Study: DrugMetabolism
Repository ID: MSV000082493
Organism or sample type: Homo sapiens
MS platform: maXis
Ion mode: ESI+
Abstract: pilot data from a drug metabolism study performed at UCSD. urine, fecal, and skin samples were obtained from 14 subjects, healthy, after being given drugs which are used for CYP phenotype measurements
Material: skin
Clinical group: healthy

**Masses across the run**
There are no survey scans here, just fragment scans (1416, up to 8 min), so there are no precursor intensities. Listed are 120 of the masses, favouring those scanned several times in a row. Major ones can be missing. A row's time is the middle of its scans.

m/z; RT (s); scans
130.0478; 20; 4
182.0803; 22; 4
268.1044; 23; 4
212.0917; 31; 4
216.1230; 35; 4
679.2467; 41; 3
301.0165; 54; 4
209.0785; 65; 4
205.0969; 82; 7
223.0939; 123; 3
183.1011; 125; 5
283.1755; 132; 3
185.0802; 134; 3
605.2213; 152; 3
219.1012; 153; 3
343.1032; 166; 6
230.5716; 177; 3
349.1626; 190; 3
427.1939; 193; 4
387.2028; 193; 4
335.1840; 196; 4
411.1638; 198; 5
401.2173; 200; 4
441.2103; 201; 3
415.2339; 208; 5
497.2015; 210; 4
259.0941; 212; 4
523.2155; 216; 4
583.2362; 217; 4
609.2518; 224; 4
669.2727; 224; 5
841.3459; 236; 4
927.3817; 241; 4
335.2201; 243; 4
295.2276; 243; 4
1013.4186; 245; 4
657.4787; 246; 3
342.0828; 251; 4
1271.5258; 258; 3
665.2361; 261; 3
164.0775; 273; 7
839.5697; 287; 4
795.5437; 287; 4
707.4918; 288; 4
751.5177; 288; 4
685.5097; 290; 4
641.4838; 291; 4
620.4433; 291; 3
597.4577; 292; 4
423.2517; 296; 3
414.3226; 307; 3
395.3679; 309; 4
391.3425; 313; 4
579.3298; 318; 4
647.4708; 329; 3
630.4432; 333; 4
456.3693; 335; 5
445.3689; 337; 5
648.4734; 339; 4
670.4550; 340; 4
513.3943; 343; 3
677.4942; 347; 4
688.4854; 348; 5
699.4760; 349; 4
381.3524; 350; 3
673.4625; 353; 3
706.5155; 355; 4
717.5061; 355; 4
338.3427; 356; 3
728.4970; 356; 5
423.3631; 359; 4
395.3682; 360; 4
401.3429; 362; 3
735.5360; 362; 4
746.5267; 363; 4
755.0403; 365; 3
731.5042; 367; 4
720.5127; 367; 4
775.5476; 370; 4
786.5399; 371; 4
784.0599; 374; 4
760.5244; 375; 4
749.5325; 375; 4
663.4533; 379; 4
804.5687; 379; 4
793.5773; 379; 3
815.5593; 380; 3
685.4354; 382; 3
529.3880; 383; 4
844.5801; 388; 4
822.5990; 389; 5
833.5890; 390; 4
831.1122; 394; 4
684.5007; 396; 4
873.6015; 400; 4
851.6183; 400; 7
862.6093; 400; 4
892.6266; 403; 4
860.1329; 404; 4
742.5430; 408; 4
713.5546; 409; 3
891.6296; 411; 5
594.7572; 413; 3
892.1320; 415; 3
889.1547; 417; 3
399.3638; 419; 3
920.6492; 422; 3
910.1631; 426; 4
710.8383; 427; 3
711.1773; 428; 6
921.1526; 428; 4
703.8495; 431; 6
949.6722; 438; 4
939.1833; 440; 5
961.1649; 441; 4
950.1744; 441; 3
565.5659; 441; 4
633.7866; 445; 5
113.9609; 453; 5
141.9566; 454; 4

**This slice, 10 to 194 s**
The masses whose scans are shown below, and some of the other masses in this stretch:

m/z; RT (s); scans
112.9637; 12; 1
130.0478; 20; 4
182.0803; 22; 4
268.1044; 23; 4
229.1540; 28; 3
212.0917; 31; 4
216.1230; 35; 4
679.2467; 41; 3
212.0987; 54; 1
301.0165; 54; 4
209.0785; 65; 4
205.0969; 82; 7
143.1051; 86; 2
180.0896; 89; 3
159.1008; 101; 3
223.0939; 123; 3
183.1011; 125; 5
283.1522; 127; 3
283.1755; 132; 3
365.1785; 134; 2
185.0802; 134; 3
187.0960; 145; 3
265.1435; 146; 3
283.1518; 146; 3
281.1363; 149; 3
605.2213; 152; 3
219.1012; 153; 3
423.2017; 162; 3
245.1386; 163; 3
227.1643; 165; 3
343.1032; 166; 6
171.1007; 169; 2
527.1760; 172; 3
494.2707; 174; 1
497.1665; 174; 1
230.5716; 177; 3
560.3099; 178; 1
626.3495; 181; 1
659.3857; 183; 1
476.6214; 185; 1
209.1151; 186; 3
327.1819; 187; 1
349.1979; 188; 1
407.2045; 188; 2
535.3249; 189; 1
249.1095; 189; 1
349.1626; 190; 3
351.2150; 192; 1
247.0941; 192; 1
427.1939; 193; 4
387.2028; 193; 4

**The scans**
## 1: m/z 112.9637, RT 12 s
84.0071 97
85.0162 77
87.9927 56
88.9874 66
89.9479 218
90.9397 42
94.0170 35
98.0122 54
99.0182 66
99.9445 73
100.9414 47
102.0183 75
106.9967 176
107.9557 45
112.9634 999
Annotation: No annotation.

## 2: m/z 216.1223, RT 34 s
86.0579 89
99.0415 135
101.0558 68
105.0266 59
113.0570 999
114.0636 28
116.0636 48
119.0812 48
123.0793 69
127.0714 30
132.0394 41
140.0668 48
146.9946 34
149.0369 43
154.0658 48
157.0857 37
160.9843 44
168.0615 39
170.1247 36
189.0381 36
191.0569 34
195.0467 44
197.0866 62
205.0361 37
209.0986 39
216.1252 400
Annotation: Best ion formula, uncertain: C10H18NO4+. Much of the strong signal is not assigned to this ion.

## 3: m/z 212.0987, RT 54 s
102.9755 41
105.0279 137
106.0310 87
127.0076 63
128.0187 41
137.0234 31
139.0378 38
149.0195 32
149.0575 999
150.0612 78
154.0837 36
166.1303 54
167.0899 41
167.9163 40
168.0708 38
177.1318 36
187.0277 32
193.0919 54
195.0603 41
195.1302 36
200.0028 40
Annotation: Tentatively 2-(2-Hydroxyethoxy)ethyl benzoate, O=C(OCCOCCO)c1ccccc1 (C11H14O4, [M+H]+). What was isolated is the M+1 isotope of that ion.

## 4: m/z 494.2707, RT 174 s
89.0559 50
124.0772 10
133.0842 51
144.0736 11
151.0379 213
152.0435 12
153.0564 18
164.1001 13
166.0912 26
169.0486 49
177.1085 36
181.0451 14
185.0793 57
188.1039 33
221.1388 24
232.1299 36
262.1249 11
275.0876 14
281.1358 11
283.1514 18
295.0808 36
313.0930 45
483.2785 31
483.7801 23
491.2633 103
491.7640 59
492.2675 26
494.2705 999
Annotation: Best ion formula, uncertain: C26H40NO8+. This ion alone may not settle the call.
Annotated peaks:
  133.0842: C6H13O3+
  151.0379: C8H7O3+
  169.0486: C8H9O4+
  185.0793: C9H13O4+
  221.1388: C10H21O5+
  262.1249: C11H20NO6+
  275.0876: C15H15O5+
  281.1358: C15H21O5+
  283.1514: C15H23O5+
  295.0808: C14H15O7+
  313.0930: C14H17O8+

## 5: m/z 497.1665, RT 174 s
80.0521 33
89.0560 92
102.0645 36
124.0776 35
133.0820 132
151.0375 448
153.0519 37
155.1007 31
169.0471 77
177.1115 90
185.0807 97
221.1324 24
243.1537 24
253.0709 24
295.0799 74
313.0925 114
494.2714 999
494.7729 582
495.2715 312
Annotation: Best ion formula, uncertain: C23H29O12+. Much of the strong signal is not assigned to this ion.

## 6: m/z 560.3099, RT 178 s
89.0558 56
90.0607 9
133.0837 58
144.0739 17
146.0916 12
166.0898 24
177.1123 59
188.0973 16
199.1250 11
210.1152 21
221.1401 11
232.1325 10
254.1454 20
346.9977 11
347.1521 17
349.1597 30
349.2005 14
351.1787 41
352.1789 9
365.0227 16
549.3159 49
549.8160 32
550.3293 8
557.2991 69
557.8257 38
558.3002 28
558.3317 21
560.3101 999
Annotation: Best ion formula, uncertain: C27H46NO11+. This scan alone may not settle the call.

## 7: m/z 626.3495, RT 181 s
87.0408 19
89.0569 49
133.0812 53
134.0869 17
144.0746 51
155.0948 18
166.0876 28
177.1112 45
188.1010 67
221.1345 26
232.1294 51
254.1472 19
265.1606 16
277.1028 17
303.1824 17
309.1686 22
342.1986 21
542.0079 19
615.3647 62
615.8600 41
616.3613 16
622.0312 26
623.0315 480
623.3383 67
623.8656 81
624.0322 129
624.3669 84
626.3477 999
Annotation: Best ion formula, uncertain: C32H52NO11+. This scan alone may not settle the call.

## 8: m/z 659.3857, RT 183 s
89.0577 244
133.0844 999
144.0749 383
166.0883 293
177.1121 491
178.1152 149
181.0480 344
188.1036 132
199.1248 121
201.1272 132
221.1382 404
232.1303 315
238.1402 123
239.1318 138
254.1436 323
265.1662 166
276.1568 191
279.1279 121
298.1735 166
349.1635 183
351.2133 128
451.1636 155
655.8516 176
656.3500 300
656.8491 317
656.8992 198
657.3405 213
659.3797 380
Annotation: Best ion formula, uncertain: C32H51N8O7+. This spectrum alone may not be enough to confirm it.
Annotated peaks:
  201.1272: C14H17O+
  254.1436: C7H20N5O5+
  451.1636: C17H23N8O7+
  659.3797: C32H51N8O7+ (precursor)
Structure candidates for C32H50N8O7 [M+H]+, most likely first:
  CC(C)CC(NC(=O)C(Cc1cnc[nH]1)NC(=O)C(N)C(C)C)C(=O)N1CCCC1C(=O)N1CCCC1C(=O)N1CCCC1C(=O)O, p=0.15
  none of these, p=0.85

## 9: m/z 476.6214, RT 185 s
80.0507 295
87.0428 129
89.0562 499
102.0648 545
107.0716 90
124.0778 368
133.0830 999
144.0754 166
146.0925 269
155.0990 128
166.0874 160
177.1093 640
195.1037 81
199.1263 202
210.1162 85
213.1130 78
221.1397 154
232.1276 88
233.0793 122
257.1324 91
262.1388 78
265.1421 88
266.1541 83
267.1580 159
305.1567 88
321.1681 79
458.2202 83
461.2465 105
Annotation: Small ions: 87.0428 C4H7O2+, 80.0507 C5H6N+.

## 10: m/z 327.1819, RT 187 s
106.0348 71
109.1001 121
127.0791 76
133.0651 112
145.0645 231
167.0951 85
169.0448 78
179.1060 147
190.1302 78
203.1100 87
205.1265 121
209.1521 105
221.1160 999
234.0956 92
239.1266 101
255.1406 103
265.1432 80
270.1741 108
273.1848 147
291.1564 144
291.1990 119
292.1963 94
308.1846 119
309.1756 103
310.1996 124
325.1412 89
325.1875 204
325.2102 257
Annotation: Ranked ion formulas (unconfirmed): C18H23N4O2+, score 0.12.

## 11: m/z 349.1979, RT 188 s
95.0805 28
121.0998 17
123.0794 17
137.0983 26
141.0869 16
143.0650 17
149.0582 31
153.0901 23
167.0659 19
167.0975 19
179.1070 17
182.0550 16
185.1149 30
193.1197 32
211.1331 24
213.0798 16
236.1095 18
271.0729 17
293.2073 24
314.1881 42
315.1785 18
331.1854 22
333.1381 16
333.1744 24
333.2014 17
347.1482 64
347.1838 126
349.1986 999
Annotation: Ion formula C20H29O5+; adduct and structure open. This scan alone may not settle the call.

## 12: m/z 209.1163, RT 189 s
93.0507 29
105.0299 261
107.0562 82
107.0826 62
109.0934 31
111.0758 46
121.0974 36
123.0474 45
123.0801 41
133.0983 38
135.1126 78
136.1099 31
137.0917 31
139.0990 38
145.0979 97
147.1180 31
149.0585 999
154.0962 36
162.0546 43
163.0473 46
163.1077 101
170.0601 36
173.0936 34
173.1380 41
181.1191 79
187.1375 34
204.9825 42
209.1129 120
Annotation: Best ion formula, uncertain: C12H17O3+.
Annotated peaks:
  123.0801: C8H11O+
  149.0585: C9H9O2+

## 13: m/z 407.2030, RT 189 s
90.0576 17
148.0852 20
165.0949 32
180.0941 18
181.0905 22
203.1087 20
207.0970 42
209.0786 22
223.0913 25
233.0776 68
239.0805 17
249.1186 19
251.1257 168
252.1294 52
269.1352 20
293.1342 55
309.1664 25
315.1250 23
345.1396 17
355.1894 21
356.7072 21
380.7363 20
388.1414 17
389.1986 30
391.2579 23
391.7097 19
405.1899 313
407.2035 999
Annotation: Best ion formula, uncertain: C22H31O7+. This scan alone may not settle the call.

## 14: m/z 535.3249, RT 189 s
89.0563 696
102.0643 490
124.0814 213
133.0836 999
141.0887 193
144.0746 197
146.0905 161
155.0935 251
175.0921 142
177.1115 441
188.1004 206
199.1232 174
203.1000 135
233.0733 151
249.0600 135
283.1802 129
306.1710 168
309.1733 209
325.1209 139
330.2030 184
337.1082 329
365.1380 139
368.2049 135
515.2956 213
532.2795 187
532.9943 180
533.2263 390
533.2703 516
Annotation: Small ions: 146.0905 C5H12N3O2+, 144.0746 C5H10N3O2+, 102.0643 C3H8N3O+.

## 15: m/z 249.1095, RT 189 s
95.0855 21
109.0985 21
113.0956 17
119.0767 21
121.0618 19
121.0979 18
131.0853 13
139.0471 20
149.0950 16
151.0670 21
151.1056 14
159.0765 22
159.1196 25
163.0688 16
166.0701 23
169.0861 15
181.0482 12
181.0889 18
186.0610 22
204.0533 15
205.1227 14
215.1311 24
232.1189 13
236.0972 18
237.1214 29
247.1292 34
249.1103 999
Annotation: Ion formula C12H18NaO4+; adduct and structure open. This ion alone may not settle the call.

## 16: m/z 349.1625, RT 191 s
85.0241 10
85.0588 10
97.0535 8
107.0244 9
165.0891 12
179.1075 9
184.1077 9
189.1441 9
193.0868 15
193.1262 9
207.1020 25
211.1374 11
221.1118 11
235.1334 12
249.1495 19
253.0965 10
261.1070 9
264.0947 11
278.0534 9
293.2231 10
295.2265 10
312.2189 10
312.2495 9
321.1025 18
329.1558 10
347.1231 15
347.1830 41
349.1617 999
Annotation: Losses from the precursor: HF to 329.1558.

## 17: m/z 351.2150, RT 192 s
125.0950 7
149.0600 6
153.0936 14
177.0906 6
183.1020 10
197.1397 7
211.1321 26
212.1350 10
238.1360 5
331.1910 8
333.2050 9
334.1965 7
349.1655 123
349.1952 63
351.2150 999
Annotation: Best ion formula, uncertain: C20H31O5+. This scan alone may not settle the call.

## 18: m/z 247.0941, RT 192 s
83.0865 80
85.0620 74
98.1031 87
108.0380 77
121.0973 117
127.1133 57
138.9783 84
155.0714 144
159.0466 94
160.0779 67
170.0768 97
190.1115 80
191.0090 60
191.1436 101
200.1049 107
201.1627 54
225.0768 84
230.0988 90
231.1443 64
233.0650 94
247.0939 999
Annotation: Best ion formula, uncertain: C12H16NaO4+. This scan alone may not settle the call.

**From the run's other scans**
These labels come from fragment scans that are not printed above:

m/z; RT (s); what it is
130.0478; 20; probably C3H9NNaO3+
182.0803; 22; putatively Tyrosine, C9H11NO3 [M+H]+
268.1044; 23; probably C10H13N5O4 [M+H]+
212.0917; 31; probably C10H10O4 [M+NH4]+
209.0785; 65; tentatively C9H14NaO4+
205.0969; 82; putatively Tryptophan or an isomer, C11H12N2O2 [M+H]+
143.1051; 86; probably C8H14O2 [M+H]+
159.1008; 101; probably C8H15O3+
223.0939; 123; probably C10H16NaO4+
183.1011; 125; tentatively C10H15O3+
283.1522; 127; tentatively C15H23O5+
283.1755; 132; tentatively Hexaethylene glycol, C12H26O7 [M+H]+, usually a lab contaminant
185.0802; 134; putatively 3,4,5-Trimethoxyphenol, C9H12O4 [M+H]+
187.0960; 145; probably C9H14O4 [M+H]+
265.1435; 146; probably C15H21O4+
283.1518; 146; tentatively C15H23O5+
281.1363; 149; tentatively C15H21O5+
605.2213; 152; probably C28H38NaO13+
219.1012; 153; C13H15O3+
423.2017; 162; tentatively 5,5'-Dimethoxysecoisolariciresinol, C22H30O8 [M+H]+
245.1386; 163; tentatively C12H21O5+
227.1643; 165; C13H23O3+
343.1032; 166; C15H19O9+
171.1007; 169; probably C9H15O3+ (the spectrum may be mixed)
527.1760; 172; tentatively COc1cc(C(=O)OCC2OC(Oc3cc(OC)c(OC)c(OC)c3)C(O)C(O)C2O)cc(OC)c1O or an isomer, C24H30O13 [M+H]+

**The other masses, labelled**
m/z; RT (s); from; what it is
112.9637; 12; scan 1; unknown
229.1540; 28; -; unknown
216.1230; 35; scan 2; tentatively C10H18NO4+ (the spectrum may be mixed)
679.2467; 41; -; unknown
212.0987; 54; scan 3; perhaps an isotope peak of C11H15O4+
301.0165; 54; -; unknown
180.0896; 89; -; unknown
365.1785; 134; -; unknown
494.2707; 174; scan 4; tentatively C26H40NO8+
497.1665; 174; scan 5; tentatively C23H29O12+ (the spectrum may be mixed)
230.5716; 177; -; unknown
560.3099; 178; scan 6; tentatively C27H46NO11+, in a PEG-type series, so probably a contaminant
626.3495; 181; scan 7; tentatively C32H52NO11+, in a PEG-type series, so probably a contaminant
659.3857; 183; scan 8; tentatively C32H51N8O7+
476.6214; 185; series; likely an ethoxylated polymer, one of a series 44.026 Da apart in neutral mass
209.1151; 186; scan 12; tentatively C12H17O3+
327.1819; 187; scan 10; unknown
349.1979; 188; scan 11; probably C20H29O5+
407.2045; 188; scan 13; tentatively C22H31O7+
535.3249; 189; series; likely an ethoxylated polymer, one of a series 44.026 Da apart in neutral mass
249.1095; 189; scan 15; probably C12H18NaO4+
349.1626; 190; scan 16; unknown
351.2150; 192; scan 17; tentatively C20H31O5+
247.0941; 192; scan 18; tentatively C12H16NaO4+
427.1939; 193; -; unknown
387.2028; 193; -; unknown